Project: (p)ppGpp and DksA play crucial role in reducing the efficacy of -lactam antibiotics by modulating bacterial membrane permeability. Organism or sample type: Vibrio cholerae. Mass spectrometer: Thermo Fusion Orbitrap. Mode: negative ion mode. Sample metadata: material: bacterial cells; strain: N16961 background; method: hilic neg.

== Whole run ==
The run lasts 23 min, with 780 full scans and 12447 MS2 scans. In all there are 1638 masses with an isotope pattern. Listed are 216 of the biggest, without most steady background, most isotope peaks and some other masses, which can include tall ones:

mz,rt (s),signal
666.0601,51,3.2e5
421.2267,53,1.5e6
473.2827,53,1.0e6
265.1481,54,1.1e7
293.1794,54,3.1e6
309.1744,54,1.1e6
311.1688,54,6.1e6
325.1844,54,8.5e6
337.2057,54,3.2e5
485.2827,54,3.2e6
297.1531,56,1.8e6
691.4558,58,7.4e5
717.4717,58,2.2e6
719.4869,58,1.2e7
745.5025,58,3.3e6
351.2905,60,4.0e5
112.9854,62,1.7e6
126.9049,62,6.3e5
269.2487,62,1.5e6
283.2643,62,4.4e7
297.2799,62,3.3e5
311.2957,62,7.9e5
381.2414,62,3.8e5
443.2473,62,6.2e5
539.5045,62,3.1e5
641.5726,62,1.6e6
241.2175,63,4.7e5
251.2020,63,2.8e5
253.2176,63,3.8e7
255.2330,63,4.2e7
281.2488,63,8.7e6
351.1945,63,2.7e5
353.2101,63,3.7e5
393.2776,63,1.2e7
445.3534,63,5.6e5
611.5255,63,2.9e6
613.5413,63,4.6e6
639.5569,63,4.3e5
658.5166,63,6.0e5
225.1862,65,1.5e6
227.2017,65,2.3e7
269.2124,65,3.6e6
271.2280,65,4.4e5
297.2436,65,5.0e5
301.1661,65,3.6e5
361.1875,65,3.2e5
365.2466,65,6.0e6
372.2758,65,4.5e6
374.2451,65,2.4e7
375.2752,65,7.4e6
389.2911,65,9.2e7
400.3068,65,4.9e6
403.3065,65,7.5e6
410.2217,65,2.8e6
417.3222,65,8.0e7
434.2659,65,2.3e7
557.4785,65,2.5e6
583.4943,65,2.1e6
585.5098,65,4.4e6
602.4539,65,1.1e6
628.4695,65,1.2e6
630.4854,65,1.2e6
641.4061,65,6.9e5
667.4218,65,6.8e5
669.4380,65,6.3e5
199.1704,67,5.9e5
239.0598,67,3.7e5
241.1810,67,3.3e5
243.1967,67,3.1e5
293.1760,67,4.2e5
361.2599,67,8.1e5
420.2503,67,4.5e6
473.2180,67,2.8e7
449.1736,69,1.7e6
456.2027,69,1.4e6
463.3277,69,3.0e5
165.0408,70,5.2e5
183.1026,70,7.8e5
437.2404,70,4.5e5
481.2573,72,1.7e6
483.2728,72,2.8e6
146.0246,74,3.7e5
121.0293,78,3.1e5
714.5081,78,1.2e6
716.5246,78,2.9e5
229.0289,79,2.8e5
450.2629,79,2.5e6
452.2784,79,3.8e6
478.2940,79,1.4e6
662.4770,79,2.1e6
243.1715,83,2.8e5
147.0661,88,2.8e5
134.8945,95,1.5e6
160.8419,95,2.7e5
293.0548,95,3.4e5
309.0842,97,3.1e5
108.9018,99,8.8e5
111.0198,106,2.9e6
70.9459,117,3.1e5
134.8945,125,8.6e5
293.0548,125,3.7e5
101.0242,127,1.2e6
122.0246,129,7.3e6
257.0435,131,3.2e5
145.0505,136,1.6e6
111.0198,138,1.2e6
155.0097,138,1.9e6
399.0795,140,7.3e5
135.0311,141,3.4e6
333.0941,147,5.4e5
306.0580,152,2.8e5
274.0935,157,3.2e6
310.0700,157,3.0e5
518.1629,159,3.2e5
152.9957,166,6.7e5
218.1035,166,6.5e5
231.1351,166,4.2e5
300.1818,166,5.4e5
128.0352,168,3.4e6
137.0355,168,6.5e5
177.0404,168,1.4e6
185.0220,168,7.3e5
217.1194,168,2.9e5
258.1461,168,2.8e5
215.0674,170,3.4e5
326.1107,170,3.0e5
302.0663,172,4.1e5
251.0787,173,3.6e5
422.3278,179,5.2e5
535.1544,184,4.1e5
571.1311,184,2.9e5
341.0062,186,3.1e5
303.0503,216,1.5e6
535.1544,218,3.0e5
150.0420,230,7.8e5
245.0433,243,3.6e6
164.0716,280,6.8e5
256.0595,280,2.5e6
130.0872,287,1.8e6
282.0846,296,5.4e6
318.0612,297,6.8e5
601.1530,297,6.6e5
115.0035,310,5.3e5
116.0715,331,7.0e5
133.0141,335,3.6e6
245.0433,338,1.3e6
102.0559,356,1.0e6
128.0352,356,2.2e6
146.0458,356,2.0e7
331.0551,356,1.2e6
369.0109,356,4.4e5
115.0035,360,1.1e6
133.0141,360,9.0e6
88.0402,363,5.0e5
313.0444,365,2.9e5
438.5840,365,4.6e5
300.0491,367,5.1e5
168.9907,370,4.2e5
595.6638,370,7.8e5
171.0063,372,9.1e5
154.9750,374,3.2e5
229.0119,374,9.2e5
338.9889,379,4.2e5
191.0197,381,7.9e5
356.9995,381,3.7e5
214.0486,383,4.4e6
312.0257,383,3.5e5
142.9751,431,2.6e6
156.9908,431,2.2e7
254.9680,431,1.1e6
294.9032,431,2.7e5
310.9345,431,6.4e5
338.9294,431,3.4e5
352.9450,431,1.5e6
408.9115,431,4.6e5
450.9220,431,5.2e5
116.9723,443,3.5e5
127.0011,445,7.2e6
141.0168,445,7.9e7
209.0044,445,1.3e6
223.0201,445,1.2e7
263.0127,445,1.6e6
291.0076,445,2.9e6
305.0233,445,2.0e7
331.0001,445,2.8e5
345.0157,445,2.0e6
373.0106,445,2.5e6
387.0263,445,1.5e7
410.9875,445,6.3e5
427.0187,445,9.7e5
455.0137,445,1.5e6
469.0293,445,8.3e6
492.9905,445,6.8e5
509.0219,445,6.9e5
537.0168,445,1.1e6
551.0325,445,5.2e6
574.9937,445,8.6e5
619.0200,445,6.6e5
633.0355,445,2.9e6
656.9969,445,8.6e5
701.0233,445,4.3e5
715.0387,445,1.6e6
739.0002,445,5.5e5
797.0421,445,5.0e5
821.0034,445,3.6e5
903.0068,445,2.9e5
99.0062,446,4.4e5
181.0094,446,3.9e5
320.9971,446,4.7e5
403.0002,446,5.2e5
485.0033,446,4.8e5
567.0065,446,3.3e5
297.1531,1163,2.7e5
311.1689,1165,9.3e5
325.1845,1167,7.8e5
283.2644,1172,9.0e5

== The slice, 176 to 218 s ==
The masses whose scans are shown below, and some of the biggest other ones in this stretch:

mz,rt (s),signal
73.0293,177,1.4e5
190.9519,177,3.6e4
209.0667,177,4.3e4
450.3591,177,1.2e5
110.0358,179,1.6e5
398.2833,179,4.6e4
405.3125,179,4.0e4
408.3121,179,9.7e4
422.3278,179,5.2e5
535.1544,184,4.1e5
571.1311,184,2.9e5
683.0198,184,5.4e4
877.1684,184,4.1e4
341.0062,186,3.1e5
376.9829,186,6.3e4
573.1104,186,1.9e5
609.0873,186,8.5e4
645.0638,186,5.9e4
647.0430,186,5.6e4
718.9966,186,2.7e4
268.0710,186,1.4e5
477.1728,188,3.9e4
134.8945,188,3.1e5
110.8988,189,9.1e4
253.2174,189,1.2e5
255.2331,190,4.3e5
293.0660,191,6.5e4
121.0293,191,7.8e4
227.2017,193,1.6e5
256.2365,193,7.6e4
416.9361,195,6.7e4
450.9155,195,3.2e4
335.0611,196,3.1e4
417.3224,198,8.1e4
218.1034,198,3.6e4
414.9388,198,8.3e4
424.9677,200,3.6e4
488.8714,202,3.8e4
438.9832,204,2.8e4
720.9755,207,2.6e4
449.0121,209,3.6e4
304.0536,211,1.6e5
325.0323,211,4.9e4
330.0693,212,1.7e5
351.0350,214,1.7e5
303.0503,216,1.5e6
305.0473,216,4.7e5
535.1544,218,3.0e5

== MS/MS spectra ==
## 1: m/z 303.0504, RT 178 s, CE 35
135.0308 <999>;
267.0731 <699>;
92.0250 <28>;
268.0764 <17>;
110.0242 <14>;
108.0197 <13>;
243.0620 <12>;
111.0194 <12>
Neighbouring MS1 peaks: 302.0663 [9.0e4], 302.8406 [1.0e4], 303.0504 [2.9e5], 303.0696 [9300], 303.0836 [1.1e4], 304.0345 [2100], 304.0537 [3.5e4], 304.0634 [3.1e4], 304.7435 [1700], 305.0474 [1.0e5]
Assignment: Precursor loses HCl to 267.0731. Likely Inosine, O=c1nc[nH]c2c1ncn2C1OC(CO)C(O)C1O (C10H12N4O5, [M+Cl]-).
Ranked candidates for C10H12N4O5 [M+Cl]-:
- Inosine, O=c1nc[nH]c2c1ncn2C1OC(CO)C(O)C1O 0.78
- none of these 0.22

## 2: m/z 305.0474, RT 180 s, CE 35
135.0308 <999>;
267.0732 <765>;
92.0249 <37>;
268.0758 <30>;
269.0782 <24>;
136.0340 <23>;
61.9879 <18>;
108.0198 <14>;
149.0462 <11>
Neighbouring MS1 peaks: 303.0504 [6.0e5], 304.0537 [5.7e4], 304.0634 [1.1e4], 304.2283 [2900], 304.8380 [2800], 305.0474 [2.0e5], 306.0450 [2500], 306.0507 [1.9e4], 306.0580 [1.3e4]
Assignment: Tentatively Inosine, O=c1nc[nH]c2c1ncn2C1OC(CO)C(O)C1O or a related isomer (C10H12N4O5, [M+Cl]-). What was isolated is the M+2 isotope of that ion.

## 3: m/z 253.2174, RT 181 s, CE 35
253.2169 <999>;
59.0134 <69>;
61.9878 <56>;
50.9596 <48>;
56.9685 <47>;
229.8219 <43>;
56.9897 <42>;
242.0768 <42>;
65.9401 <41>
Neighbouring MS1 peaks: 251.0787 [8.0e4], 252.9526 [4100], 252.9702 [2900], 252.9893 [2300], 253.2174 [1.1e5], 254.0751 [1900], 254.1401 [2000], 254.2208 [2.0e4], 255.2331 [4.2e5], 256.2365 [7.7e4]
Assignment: Best ion formula, uncertain: C16H29O2-.

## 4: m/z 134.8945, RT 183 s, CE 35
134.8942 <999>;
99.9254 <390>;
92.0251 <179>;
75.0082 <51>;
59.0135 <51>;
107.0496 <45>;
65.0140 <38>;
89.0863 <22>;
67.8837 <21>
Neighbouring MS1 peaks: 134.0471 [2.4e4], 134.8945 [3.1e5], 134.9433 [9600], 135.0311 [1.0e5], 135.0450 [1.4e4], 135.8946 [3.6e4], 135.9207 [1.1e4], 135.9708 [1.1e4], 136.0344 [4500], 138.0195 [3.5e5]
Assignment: Unknown.

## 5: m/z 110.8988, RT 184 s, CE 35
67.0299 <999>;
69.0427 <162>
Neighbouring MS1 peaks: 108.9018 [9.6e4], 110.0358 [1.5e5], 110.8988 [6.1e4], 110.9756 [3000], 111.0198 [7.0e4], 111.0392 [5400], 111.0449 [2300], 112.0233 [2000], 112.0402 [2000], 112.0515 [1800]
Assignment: Reads as inorganic or metal-containing ion. A better scan would help confirm this. The spectrum may be mixed.

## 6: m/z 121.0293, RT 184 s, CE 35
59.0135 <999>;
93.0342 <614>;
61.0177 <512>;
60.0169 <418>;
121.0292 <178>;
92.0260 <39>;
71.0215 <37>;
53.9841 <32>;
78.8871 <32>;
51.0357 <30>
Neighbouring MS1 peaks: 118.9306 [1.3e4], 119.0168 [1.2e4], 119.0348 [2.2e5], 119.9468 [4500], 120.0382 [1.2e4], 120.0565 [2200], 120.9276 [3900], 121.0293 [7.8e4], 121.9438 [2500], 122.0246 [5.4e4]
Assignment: Precursor loses CO to 93.0342. Likely formula C7H6O2 ([M-H]-, ion C7H5O2-).

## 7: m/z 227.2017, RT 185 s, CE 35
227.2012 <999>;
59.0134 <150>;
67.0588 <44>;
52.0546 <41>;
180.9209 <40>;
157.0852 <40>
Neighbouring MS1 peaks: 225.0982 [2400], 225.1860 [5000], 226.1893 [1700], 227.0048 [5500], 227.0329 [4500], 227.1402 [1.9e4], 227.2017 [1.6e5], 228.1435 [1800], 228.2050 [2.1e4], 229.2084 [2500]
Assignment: Likely formula C14H28O2 ([M-H]-, ion C14H27O2-).

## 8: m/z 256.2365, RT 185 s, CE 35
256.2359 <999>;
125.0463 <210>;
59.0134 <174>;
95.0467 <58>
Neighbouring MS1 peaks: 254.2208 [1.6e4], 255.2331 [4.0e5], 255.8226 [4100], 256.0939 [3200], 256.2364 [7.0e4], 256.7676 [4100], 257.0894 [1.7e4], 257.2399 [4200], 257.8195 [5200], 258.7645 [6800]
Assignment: The ion is C16H31O2-. What was isolated is the M+1 isotope of that ion.

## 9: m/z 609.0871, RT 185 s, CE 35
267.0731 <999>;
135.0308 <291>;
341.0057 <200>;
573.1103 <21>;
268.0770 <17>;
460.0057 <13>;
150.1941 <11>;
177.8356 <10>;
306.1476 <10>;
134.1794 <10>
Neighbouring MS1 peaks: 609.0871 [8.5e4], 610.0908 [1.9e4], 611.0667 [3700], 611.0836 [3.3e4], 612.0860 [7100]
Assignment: Unknown.

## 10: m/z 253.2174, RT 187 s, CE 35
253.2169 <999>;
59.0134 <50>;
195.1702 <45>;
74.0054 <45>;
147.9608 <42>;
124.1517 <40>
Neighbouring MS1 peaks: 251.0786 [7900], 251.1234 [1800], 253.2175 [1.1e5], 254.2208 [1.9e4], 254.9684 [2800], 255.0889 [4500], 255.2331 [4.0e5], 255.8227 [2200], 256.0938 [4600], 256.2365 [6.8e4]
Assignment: Likely formula C16H30O2 ([M-H]-, ion C16H29O2-).

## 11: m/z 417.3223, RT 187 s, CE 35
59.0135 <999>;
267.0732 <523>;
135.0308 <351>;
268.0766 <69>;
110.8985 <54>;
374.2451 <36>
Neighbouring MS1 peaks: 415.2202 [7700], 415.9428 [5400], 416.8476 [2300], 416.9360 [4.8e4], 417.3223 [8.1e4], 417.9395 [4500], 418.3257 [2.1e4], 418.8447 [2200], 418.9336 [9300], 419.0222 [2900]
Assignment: Best ion formula, uncertain: C23H45O6-. The call may need more than this one scan.

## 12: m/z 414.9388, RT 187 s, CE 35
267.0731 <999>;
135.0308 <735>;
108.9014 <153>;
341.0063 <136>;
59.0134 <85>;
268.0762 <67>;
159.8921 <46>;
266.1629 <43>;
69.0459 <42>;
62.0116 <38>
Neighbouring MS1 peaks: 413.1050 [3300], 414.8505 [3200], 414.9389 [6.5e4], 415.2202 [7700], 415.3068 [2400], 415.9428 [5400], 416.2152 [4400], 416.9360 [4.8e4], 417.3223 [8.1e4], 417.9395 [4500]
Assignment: Unassigned.

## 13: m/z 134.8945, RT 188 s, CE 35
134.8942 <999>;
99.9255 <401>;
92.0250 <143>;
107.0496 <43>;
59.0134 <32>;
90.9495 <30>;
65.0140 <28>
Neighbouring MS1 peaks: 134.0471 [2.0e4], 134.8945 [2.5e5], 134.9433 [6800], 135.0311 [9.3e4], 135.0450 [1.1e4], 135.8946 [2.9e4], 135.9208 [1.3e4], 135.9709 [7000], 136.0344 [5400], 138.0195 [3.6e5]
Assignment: Unknown.

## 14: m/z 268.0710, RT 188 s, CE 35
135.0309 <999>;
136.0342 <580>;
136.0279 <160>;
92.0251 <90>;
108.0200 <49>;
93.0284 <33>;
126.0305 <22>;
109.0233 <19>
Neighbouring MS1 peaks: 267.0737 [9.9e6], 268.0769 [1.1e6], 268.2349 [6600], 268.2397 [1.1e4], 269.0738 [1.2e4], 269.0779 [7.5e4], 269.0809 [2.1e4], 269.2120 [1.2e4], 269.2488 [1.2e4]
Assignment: Unknown. The spectrum may be mixed.

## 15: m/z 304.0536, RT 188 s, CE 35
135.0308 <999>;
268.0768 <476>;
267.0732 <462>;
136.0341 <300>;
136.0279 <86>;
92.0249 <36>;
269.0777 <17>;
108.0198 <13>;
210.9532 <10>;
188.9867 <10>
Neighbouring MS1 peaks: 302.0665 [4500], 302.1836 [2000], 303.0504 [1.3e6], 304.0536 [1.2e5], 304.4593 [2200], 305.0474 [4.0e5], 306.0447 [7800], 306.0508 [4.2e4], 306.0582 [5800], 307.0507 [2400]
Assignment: Precursor loses HCl to 268.0768. Tentatively Inosine, O=c1nc[nH]c2c1ncn2C1OC(CO)C(O)C1O or a related isomer (C10H12N4O5, [M+Cl]-). What was isolated is the M+1 isotope of that ion.

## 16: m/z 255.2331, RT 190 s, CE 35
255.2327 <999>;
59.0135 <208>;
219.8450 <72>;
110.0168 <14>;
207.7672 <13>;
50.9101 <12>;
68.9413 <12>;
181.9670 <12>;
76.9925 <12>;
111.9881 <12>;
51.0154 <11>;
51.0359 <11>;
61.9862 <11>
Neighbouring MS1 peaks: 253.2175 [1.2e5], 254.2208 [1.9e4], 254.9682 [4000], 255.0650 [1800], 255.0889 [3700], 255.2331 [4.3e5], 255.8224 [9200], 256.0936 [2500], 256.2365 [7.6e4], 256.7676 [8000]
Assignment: Likely formula C16H32O2 ([M-H]-, ion C16H31O2-).
Ranked candidates for C16H32O2 [M-H]-:
- Tetradecyl acetate, CCCCCCCCCCCCCCOC(C)=O 0.09
- tetradecan-2-yl acetate, CCCCCCCCCCCCC(C)OC(C)=O 0.05
- none of these 0.86

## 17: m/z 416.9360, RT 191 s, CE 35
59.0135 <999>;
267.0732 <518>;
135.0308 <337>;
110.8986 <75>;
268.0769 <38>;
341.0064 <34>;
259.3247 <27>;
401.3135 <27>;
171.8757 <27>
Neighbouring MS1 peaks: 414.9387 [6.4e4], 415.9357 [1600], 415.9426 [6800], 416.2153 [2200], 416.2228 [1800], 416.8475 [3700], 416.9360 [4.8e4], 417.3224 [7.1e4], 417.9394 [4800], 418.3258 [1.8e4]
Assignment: No confident match or formula. The spectrum may be mixed.

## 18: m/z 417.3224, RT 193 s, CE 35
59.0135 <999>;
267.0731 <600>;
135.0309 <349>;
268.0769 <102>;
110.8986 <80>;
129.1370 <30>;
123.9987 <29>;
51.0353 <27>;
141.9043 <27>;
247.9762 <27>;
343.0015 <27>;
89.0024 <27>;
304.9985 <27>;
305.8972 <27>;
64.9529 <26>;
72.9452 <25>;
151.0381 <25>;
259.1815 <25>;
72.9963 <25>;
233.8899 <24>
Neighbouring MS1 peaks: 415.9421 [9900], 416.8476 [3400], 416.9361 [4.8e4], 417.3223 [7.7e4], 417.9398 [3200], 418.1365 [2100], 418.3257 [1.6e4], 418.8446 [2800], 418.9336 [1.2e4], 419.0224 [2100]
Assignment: Unknown.

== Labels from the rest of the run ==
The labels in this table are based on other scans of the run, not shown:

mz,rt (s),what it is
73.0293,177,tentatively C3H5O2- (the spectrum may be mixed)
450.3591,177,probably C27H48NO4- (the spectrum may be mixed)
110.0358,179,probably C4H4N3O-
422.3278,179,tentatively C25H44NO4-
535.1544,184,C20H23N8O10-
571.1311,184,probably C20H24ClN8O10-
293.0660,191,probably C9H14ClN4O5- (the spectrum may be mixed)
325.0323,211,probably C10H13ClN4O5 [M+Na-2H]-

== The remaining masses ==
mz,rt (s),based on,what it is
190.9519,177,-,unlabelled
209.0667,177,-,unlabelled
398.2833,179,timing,probably [M+Cl]- of the molecule that gives 422.3278 (tentatively C23H41NO2)
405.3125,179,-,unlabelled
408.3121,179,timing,probably [M+HCOO]- of the molecule that gives 422.3278 (tentatively C23H41NO2)
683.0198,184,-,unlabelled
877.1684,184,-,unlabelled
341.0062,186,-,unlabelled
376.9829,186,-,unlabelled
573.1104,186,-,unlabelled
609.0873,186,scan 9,unlabelled
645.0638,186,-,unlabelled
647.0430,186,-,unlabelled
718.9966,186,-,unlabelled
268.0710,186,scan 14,unlabelled
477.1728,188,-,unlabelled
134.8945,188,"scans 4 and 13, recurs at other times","unlabelled (perhaps background, or a peak's tail)"
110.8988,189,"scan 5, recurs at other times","probably an inorganic or metal-containing ion (perhaps background, or a peak's tail)"
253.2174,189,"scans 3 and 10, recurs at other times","probably C16H30O2 [M-H]- (perhaps background, or a peak's tail)"
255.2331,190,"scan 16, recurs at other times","probably C16H32O2 [M-H]- (perhaps background, or a peak's tail)"
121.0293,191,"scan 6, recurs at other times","probably C7H6O2 [M-H]- (perhaps background, or a peak's tail)"
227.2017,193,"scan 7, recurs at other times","probably C14H28O2 [M-H]- (perhaps background, or a peak's tail)"
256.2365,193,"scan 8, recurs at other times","perhaps an isotope peak of C16H31O2- (perhaps background, or a peak's tail)"
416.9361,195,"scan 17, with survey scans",probably an isotope peak of 414.9388
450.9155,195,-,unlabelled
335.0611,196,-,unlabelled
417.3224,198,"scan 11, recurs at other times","tentatively C23H45O6- (perhaps background, or a peak's tail)"
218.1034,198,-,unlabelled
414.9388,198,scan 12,unlabelled
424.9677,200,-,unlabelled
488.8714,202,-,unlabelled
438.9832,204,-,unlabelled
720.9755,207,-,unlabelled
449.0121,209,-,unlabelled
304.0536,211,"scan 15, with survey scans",probably an isotope peak of 303.0503
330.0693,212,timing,probably [M+NO3]- of the molecule that gives 303.0503 (likely Inosine)
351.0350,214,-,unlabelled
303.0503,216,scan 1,"likely Inosine, C10H12N4O5 [M+Cl]-"
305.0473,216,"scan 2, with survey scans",probably an isotope peak of 303.0503
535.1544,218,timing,probably [2M-H]- of the molecule that gives 303.0503 (likely Inosine)

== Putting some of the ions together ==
- At 179 s, 3 masses probably come from one molecule, C23H41NO2: 422.3278 [M+CH3COO]-, 408.3121 [M+HCOO]- and 398.2833 [M+Cl]-.
- At 216 s, 3 masses probably come from one molecule, likely Inosine (C10H12N4O5): 303.0503 [M+Cl]-, 330.0693 [M+NO3]- and 535.1544 [2M-H]-.